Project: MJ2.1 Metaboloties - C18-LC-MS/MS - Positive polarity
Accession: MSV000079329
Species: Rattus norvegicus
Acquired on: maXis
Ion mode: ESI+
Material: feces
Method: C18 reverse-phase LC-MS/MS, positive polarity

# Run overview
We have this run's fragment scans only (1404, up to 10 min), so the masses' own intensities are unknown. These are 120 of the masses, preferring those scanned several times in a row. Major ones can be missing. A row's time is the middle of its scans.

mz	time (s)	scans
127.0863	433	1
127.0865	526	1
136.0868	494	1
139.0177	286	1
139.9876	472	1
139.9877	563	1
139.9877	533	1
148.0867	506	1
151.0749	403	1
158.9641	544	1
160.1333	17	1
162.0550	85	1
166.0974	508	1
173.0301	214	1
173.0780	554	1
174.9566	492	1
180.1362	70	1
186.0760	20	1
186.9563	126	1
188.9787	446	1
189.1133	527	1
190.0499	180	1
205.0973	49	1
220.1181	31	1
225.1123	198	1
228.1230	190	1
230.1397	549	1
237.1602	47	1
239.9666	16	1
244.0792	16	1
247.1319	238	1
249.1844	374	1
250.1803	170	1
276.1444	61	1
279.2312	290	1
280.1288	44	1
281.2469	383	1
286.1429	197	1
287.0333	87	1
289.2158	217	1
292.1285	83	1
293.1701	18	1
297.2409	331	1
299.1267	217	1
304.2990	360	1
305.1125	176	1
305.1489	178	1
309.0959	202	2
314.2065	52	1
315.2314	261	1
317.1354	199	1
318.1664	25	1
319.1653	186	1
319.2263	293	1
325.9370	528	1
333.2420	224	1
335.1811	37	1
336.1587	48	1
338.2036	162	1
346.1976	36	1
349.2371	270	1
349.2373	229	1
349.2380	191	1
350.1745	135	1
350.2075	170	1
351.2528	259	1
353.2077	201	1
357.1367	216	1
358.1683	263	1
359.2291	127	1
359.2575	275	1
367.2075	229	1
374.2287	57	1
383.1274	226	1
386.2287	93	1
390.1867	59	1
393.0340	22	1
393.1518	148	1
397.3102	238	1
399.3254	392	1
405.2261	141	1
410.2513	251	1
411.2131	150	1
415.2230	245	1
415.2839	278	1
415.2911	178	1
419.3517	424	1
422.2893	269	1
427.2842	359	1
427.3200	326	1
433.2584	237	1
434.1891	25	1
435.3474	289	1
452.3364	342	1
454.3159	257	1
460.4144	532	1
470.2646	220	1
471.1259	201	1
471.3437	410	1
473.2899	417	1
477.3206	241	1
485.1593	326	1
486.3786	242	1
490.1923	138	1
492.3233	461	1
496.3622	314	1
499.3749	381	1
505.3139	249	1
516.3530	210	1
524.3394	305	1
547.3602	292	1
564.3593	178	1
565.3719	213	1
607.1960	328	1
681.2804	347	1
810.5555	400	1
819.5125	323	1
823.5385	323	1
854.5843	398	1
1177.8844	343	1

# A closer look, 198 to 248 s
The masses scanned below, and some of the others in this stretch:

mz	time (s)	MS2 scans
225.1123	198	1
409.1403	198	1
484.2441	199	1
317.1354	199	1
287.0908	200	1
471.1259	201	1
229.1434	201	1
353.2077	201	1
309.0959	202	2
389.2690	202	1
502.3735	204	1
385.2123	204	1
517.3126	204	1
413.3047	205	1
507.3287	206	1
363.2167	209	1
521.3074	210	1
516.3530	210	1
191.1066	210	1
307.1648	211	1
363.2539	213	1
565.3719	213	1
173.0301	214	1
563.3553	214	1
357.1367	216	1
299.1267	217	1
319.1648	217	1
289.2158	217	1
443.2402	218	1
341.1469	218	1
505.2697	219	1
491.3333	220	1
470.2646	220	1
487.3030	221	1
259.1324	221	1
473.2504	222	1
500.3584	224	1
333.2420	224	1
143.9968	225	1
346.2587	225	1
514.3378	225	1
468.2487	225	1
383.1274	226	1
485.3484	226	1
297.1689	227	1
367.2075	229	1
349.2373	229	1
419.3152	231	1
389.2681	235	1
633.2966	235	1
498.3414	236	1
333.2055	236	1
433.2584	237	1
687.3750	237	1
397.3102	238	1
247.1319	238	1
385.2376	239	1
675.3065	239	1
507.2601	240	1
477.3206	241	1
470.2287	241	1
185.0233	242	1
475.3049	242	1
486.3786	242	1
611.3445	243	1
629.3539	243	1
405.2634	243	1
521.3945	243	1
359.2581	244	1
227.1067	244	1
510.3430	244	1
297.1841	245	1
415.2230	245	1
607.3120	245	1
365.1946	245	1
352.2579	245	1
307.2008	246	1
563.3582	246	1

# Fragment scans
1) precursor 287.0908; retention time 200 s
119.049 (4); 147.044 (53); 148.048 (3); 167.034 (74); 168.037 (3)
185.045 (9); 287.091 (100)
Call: Likely Sakuranetin, COc1cc(O)c2c(c1)OC(c1ccc(O)cc1)CC2=O (C16H14O5, [M+H]+). Confidence 0.74. Likely class: Flavonoids.
Peaks:
  m/z 119.049 C8H7O+
  m/z 147.044 C9H7O2+
  m/z 167.034 C8H7O4+
  m/z 185.045 C8H9O5+
  m/z 287.091 C16H15O5+ (precursor)
Ranked candidates for C16H14O5 [M+H]+:
  Sakuranetin, COc1cc(O)c2c(c1)OC(c1ccc(O)cc1)CC2=O 0.74
  not listed 0.26

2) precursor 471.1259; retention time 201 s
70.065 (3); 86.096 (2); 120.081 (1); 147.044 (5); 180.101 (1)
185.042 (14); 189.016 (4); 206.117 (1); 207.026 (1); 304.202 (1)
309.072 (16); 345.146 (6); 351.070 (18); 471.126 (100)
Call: Tentative formulas, best first: C20H27N2O7S2+, score 0.09. By mass alone: 120.081 C8H10N+, 86.096 C5H12N+, 70.065 C4H8N+. Commonly read as 70.065 (proline immonium), though other structures fit.

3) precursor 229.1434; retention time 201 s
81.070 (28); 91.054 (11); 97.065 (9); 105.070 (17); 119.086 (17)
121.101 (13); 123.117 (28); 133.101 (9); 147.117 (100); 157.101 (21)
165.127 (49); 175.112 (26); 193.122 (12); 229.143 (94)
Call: Level 3: C12H20O4 | [M+H]+ | FA 12:2;O2 or isomer. Class: fatty acid.
Peaks:
  m/z 81.070 C6H9+
  m/z 91.054 C7H7+
  m/z 97.065 C6H9O+
  m/z 105.070 C8H9+
  m/z 119.086 C9H11+
  m/z 121.101 C9H13+
  m/z 123.117 C9H15+
  m/z 133.101 C10H13+
  m/z 147.117 C11H15+
  m/z 157.101 C12H13+
  m/z 165.127 C11H17O+ (loss of CH2O2 + H2O)
  m/z 175.112 C12H15O+ (loss of 3 H2O)
  m/z 193.122 C12H17O2+ (loss of 2 H2O)
  m/z 229.143 C12H21O4+ (precursor)

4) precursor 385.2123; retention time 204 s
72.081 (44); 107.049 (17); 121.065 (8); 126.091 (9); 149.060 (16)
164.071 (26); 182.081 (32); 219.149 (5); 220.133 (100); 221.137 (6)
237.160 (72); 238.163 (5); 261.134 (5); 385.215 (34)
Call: Best ion formula, uncertain: C22H29N2O4+. Confidence 0.65.
Peaks:
  m/z 72.081 C4H10N+
  m/z 107.049 C7H7O+
  m/z 121.065 C8H9O+
  m/z 126.091 C7H12NO+
  m/z 149.060 C9H9O2+
  m/z 164.071 C9H10NO2+
  m/z 182.081 C9H12NO3+
  m/z 219.149 C13H19N2O+
  m/z 220.133 C13H18NO2+
  m/z 237.160 C13H21N2O2+
  m/z 385.215 C22H29N2O4+ (precursor)

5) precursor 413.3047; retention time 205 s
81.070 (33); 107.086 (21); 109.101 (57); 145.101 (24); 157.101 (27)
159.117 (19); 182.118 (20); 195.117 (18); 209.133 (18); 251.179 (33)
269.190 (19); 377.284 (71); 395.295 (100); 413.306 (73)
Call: Level 3: related to the [M+H-2H2O]+ ion of 5beta-Bufol, CC(CCCC(C)(O)CO)C1CCC2C3C(O)CC4CC(O)CCC4(C)C3CC(O)C12C, with -H4 (-4.0313 Da). That gives C27H41O3+. The formula is firmer than the structure.
Peaks:
  m/z 107.086 C8H11+
  m/z 109.101 C8H13+
  m/z 145.101 C11H13+
  m/z 157.101 C12H13+
  m/z 159.117 C12H15+
  m/z 195.117 C15H15+
  m/z 209.133 C16H17+
  m/z 251.179 C19H23+
  m/z 269.190 C19H25O+
  m/z 377.284 C27H37O+ (loss of 2 H2O)
  m/z 395.295 C27H39O2+ (loss of H2O)
  m/z 413.306 C27H41O3+ (precursor)

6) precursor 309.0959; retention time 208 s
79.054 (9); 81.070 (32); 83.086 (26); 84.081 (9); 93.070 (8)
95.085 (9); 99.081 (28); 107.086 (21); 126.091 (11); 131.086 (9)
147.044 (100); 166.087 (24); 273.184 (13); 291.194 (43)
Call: Best ion formula, uncertain: C15H17O7+. This scan alone may not settle the call. Confidence 0.75.
Peaks:
  m/z 79.054 C6H7+
  m/z 81.070 C6H9+
  m/z 83.086 C6H11+
  m/z 93.070 C7H9+
  m/z 95.085 C7H11+
  m/z 99.081 C6H11O+
  m/z 107.086 C8H11+
  m/z 131.086 C10H11+
  m/z 147.044 C9H7O2+

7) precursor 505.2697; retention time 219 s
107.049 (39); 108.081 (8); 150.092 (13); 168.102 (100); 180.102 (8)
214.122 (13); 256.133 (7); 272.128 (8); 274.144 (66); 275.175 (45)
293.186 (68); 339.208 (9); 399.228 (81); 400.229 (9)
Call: Likely formula C30H36N2O5 ([M+H]+, ion C30H37N2O5+). Confidence 0.77.
Peaks:
  m/z 107.049 C7H7O+
  m/z 108.081 C7H10N+
  m/z 150.092 C9H12NO+
  m/z 168.102 C9H14NO2+
  m/z 180.102 C10H14NO2+
  m/z 214.122 C14H16NO+
  m/z 256.133 C16H18NO2+
  m/z 272.128 C16H18NO3+
  m/z 274.144 C16H20NO3+
  m/z 275.175 C16H23N2O2+
  m/z 293.186 C16H25N2O3+
  m/z 339.208 C21H27N2O2+
  m/z 399.228 C23H31N2O4+

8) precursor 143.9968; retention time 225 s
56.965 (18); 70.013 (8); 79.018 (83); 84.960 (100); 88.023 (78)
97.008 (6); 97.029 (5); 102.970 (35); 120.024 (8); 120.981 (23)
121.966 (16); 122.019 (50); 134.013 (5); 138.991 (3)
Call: By mass alone: 97.029 C5H5O2+, 79.018 C5H3O+.

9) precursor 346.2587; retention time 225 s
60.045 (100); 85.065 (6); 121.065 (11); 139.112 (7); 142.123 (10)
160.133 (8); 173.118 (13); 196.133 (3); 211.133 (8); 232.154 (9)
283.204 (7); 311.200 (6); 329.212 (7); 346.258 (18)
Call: Ion formula C18H36NO5+; adduct and structure open. This scan alone may not settle the call. Confidence 0.91.
Peaks:
  m/z 60.045 C2H6NO+
  m/z 85.065 C5H9O+
  m/z 121.065 C8H9O+
  m/z 139.112 C9H15O+
  m/z 142.123 C8H16NO+
  m/z 160.133 C8H18NO2+
  m/z 173.118 C9H17O3+
  m/z 232.154 C11H22NO4+
  m/z 346.258 C18H36NO5+ (precursor)

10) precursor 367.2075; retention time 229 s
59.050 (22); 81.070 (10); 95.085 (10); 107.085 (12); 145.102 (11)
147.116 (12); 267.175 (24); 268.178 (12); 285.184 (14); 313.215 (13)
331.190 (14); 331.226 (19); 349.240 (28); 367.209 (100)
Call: Likely formula C18H32O6 ([M+Na]+, ion C18H32NaO6+). Confidence 0.71.
Peaks:
  m/z 59.050 C3H7O+
  m/z 81.070 C6H9+
  m/z 95.085 C7H11+
  m/z 107.085 C8H11+
  m/z 145.102 C11H13+
  m/z 147.116 C11H15+
  m/z 367.209 C18H32NaO6+ (precursor)

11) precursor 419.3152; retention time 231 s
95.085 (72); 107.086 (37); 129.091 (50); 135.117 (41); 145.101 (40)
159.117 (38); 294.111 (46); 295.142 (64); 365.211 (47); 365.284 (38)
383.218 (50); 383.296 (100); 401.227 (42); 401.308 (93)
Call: Mass differences fit 3 H2O to 365.284. By mass alone: 159.117 C12H15+, 145.101 C11H13+, 135.117 C10H15+, 129.091 C7H13O2+, 107.086 C8H11+, 95.085 C7H11+.

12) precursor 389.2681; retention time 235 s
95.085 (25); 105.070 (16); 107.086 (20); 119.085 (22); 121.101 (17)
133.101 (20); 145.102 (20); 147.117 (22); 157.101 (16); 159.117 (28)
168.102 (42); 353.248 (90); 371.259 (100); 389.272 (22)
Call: Likely formula C24H40O6 ([M+H-2H2O]+, ion C24H37O4+). Confidence 0.80. Likely class: Steroids and steroid derivatives.
Peaks:
  m/z 95.085 C7H11+
  m/z 105.070 C8H9+
  m/z 107.086 C8H11+
  m/z 119.085 C9H11+
  m/z 121.101 C9H13+
  m/z 133.101 C10H13+
  m/z 145.102 C11H13+
  m/z 147.117 C11H15+
  m/z 157.101 C12H13+
  m/z 159.117 C12H15+
  m/z 353.248 C24H33O2+ (loss of 2 H2O)
  m/z 371.259 C24H35O3+ (loss of H2O)
  m/z 389.272 C24H37O4+ (precursor)
Ranked candidates:
  3beta,7alpha,12alpha-Trihydroxychol-5-en-24-oic Acid, CC(CCC(=O)O)C1CCC2C3C(O)C=C4CC(O)CCC4(C)C3CC(O)C12C as [M+H-H2O]+ 0.11
  CC(CCC(=O)O)C1CCC2C3C(O)C(O)C4CC(O)CCC4(C)C3CC(O)C12C as [M+H-2H2O]+ 0.05
  CC(CCC(=O)O)C1CCC2C3C(=O)C(O)C4CC(O)CCC4(C)C3CCC12C as [M+H-H2O]+ 0.04
  not listed 0.80

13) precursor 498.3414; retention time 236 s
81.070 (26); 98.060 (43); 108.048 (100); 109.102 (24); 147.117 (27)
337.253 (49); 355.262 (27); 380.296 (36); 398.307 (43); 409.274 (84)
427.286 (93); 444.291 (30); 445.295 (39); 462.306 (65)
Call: Ion formula C27H48NO7+; adduct and structure open. Confidence 0.93. Likely class: Steroids and steroid derivatives.
Peaks:
  m/z 81.070 C6H9+
  m/z 109.102 C8H13+
  m/z 147.117 C11H15+
  m/z 337.253 C24H33O+
  m/z 355.262 C24H35O2+
  m/z 380.296 C26H38NO+
  m/z 398.307 C26H40NO2+
  m/z 409.274 C27H37O3+
  m/z 427.286 C27H39O4+
  m/z 445.295 C27H41O5+ (loss of 2 H2O + NH3)

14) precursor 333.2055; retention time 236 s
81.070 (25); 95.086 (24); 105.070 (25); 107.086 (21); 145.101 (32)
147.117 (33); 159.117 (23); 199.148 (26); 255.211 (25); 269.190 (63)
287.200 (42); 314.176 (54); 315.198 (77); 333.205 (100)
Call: Likely formula C20H28O4 ([M+H]+, ion C20H29O4+). Confidence 0.82.
Peaks:
  m/z 81.070 C6H9+
  m/z 95.086 C7H11+
  m/z 105.070 C8H9+
  m/z 107.086 C8H11+
  m/z 145.101 C11H13+
  m/z 147.117 C11H15+
  m/z 159.117 C12H15+
  m/z 199.148 C15H19+
  m/z 255.211 C19H27+ (loss of CH2O4)
  m/z 269.190 C19H25O+ (loss of CH2O2 + H2O)
  m/z 287.200 C19H27O2+ (loss of CH2O2)
  m/z 333.205 C20H29O4+ (precursor)
Ranked candidates for C20H28O4 [M+H]+:
  CC(C)(O)c1ccc2c(c1)C(O)CC1C(C)(C(=O)O)CCCC21C 0.18
  CC12CCC3C4(C)CCCC5(C)C(=O)OC(C54)C(O)C3(CC1=O)C2 0.03
  not listed 0.79

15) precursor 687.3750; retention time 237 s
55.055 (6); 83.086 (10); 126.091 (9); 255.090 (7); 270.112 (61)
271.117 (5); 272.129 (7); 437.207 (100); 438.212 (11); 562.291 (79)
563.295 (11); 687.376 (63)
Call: By mass alone: 83.086 C6H11+, 55.055 C4H7+.

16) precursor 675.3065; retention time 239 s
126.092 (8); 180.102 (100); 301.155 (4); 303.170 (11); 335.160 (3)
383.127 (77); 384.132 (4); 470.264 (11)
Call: Tentative formulas, best first: C41H43N2O7+, score 0.19. By mass alone: 126.092 C7H12NO+.

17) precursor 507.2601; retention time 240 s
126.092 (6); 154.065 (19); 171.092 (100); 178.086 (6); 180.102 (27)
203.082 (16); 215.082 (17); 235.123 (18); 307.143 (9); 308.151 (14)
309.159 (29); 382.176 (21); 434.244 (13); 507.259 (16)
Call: Best ion formula, uncertain: C28H35N4O5+. Confidence 0.54.
Peaks:
  m/z 126.092 C7H12NO+
  m/z 154.065 C11H8N+
  m/z 171.092 C11H11N2+
  m/z 178.086 C10H12NO2+
  m/z 180.102 C10H14NO2+
  m/z 203.082 C11H11N2O2+
  m/z 215.082 C12H11N2O2+
  m/z 235.123 C16H15N2+
  m/z 307.143 C19H19N2O2+
  m/z 308.151 C16H22NO5+
  m/z 309.159 C19H21N2O2+
  m/z 382.176 C21H24N3O4+
  m/z 434.244 C26H32N3O3+ (loss of C2H3NO2)
  m/z 507.259 C28H35N4O5+ (precursor)

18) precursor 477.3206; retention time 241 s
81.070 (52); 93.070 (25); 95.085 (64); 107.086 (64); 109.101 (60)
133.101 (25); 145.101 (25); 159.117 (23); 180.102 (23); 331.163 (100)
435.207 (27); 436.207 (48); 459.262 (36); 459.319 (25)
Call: By mass alone: 159.117 C12H15+, 145.101 C11H13+, 133.101 C10H13+, 109.101 C8H13+, 107.086 C8H11+, 95.085 C7H11+, 93.070 C7H9+, 81.070 C6H9+.

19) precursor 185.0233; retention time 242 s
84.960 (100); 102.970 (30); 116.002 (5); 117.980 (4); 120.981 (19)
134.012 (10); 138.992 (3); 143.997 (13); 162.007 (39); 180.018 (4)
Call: Reads as calcium adduct ion (CaC5H9N2O3+). Confidence 0.93.

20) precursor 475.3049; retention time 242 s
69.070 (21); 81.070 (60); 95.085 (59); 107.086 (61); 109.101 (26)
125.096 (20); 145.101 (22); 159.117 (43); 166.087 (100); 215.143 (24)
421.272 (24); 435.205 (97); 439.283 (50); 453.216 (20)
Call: Mass differences fit 2 H2O to 439.283, 3 H2O to 421.272. By mass alone: 166.087 C9H12NO2+, 159.117 C12H15+, 145.101 C11H13+, 125.096 C8H13O+, 109.101 C8H13+, 107.086 C8H11+, 95.085 C7H11+, 81.070 C6H9+, 69.070 C5H9+.

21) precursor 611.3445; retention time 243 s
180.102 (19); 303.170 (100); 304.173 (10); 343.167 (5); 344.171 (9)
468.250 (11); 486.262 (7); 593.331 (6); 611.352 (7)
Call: Likely formula C33H46N4O7 ([M+H]+, ion C33H47N4O7+). Confidence 0.87. Likely class: Tetrapyrroles and derivatives.
Peaks:
  m/z 180.102 C10H14NO2+
  m/z 303.170 C17H23N2O3+
  m/z 343.167 C19H23N2O4+
  m/z 344.171 C16H26NO7+
  m/z 468.250 C26H34N3O5+
  m/z 486.262 C31H36NO4+
  m/z 593.331 C33H45N4O6+ (loss of H2O)

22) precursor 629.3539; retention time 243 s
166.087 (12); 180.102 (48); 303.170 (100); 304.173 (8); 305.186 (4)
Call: Best ion formula, uncertain: C33H49N4O8+. This ion alone may not settle the call. Confidence 0.78.
Peaks:
  m/z 166.087 C9H12NO2+
  m/z 180.102 C10H14NO2+
  m/z 303.170 C17H23N2O3+

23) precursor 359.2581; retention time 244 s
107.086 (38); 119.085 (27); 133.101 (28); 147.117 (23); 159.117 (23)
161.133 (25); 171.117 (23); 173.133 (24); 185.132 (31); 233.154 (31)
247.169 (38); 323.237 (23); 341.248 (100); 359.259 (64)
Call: Ion formula C23H35O3+; adduct and structure open. Confidence 1.00. Likely class: Steroids and steroid derivatives.
Peaks:
  m/z 107.086 C8H11+
  m/z 119.085 C9H11+
  m/z 133.101 C10H13+
  m/z 147.117 C11H15+
  m/z 159.117 C12H15+
  m/z 161.133 C12H17+
  m/z 171.117 C13H15+
  m/z 173.133 C13H17+
  m/z 185.132 C14H17+
  m/z 233.154 C15H21O2+
  m/z 247.169 C16H23O2+
  m/z 323.237 C23H31O+ (loss of 2 H2O)
  m/z 341.248 C23H33O2+ (loss of H2O)
  m/z 359.259 C23H35O3+ (precursor)

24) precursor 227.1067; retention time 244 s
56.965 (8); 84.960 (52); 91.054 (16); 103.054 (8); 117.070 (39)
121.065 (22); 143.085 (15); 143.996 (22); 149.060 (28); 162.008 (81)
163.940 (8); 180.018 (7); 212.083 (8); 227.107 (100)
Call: Ion formula C15H15O2+; adduct and structure open.

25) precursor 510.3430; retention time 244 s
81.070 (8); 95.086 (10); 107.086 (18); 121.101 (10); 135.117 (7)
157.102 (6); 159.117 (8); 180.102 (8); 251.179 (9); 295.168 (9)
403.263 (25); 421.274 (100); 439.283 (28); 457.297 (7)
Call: Likely formula C28H44O7 ([M+NH4]+, ion C28H48NO7+). Confidence 0.76.
Peaks:
  m/z 81.070 C6H9+
  m/z 95.086 C7H11+
  m/z 107.086 C8H11+
  m/z 121.101 C9H13+
  m/z 135.117 C10H15+
  m/z 157.102 C12H13+
  m/z 159.117 C12H15+
  m/z 180.102 C10H14NO2+
  m/z 251.179 C19H23+
  m/z 421.274 C28H37O3+
  m/z 439.283 C28H39O4+
  m/z 457.297 C28H41O5+ (loss of 2 H2O + NH3)

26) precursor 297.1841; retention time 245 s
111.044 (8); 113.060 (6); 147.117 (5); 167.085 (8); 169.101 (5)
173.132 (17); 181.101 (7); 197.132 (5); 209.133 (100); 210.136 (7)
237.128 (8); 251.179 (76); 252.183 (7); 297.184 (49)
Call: Likely formula C20H24O2 ([M+H]+, ion C20H25O2+). Confidence 0.95.
Peaks:
  m/z 111.044 C6H7O2+
  m/z 113.060 C6H9O2+
  m/z 147.117 C11H15+
  m/z 167.085 C13H11+
  m/z 169.101 C13H13+
  m/z 173.132 C13H17+
  m/z 181.101 C14H13+
  m/z 197.132 C15H17+
  m/z 209.133 C16H17+ (loss of C4H8O2)
  m/z 237.128 C17H17O+ (loss of C3H8O)
  m/z 251.179 C19H23+ (loss of CH2O2)
  m/z 297.184 C20H25O2+ (precursor)
Ranked candidates for C20H24O2 [M+H]+:
  CC(C)c1ccc2c(c1)CCC1C3=C(CCC21C)C(=O)OC3 0.44
  not listed 0.56

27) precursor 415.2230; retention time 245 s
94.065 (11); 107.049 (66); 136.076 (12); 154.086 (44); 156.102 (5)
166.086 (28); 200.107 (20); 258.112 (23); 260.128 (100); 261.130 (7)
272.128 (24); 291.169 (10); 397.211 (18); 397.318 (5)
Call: Ion formula C23H31N2O5+; adduct and structure open. Confidence 0.94.
Peaks:
  m/z 94.065 C6H8N+
  m/z 107.049 C7H7O+
  m/z 136.076 C8H10NO+
  m/z 154.086 C8H12NO2+
  m/z 156.102 C8H14NO2+
  m/z 166.086 C9H12NO2+
  m/z 200.107 C13H14NO+
  m/z 258.112 C15H16NO3+
  m/z 260.128 C15H18NO3+
  m/z 272.128 C16H18NO3+
  m/z 291.169 C16H23N2O3+
  m/z 397.211 C23H29N2O4+ (loss of H2O)

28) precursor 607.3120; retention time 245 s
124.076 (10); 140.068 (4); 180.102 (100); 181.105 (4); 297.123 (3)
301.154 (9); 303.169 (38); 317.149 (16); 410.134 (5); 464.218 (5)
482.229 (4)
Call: Likely formula C33H42N4O7 ([M+H]+, ion C33H43N4O7+). Confidence 0.89. Likely class: Tetrapyrroles and derivatives.
Peaks:
  m/z 124.076 C7H10NO+
  m/z 180.102 C10H14NO2+
  m/z 301.154 C17H21N2O3+
  m/z 303.169 C17H23N2O3+
  m/z 317.149 C17H21N2O4+
  m/z 410.134 C21H20N3O6+
  m/z 464.218 C26H30N3O5+
  m/z 482.229 C26H32N3O6+

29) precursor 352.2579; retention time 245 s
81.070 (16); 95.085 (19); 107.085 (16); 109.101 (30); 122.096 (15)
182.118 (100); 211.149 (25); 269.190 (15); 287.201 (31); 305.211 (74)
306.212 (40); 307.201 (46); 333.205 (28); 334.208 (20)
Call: Mass differences fit C2H7N to 307.201. By mass alone: 122.096 C8H12N+, 109.101 C8H13+, 107.085 C8H11+, 95.085 C7H11+, 81.070 C6H9+.

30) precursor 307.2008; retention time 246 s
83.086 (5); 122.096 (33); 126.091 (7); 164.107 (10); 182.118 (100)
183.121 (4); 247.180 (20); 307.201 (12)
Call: Best ion formula, uncertain: C17H27N2O3+. Confidence 0.51.
Peaks:
  m/z 83.086 C6H11+
  m/z 122.096 C8H12N+
  m/z 126.091 C7H12NO+
  m/z 164.107 C10H14NO+
  m/z 182.118 C10H16NO2+
  m/z 247.180 C15H23N2O+ (loss of C2H4O2)
  m/z 307.201 C17H27N2O3+ (precursor)

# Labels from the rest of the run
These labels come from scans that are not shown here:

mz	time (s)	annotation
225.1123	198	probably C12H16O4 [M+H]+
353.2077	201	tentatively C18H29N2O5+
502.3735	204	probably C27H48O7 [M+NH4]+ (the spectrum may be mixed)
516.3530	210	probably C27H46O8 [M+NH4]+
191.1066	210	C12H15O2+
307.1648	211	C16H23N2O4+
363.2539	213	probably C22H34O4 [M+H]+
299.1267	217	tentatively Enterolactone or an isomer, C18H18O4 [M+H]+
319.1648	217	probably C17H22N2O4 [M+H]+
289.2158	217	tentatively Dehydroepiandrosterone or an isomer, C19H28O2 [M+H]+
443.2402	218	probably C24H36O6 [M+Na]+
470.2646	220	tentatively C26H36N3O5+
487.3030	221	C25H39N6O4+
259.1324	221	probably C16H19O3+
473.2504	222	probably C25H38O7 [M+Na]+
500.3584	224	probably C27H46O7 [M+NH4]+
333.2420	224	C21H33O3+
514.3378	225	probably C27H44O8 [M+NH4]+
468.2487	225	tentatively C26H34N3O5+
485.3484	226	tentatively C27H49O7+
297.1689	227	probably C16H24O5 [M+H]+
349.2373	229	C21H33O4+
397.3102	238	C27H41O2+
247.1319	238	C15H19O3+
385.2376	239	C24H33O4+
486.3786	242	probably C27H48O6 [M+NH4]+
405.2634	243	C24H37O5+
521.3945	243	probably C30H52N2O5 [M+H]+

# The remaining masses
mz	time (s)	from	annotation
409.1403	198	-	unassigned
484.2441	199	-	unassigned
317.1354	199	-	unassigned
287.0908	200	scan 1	likely Sakuranetin, C16H14O5 [M+H]+
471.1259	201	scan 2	unassigned
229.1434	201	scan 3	tentatively FA 12:2;O2 or an isomer, C12H20O4 [M+H]+
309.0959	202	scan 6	tentatively C15H17O7+
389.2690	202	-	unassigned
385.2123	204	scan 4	tentatively C22H29N2O4+
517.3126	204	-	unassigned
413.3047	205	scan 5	C27H41O3+
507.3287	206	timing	probably [M+Na]+ of the molecule that gives 502.3735 (C27H48O7)
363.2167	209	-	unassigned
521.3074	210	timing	probably [M+Na]+ of the molecule that gives 516.3530 (C27H46O8)
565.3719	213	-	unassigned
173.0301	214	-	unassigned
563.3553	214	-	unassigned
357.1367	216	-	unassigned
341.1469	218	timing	probably [M+Na]+ of the molecule that gives 319.1648 (C17H22N2O4)
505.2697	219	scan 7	probably C30H36N2O5 [M+H]+
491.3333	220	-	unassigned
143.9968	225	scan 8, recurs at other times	unassigned (perhaps background, or a peak's tail)
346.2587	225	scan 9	probably C18H36NO5+
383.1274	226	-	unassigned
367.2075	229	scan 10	probably C18H32O6 [M+Na]+
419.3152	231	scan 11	unassigned
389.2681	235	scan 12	probably C24H40O6 [M+H-2H2O]+
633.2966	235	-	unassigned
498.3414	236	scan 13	C27H48NO7+
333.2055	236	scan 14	probably C20H28O4 [M+H]+
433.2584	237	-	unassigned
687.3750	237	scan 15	unassigned
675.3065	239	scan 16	unassigned
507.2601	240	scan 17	tentatively C28H35N4O5+
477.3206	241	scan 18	unassigned
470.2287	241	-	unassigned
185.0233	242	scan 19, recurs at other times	probably a calcium adduct ion (perhaps background, or a peak's tail)
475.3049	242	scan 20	unassigned
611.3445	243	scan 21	probably C33H46N4O7 [M+H]+
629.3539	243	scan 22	tentatively C33H49N4O8+
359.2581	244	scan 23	C23H35O3+
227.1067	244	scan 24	probably C15H15O2+
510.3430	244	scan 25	probably C28H44O7 [M+NH4]+
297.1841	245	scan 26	probably C20H24O2 [M+H]+
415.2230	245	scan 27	C23H31N2O5+
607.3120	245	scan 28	probably C33H42N4O7 [M+H]+
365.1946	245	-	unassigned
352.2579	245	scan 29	unassigned
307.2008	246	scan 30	tentatively C17H27N2O3+
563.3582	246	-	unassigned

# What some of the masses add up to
- At 204 s, 2 masses probably come from one molecule, C27H48O7: 502.3735 [M+NH4]+ and 507.3287 [M+Na]+.
- At 210 s, 2 masses probably come from one molecule, C27H46O8: 516.3530 [M+NH4]+ and 521.3074 [M+Na]+.
- At 217 s, 2 masses probably come from one molecule, C17H22N2O4: 319.1648 [M+H]+ and 341.1469 [M+Na]+.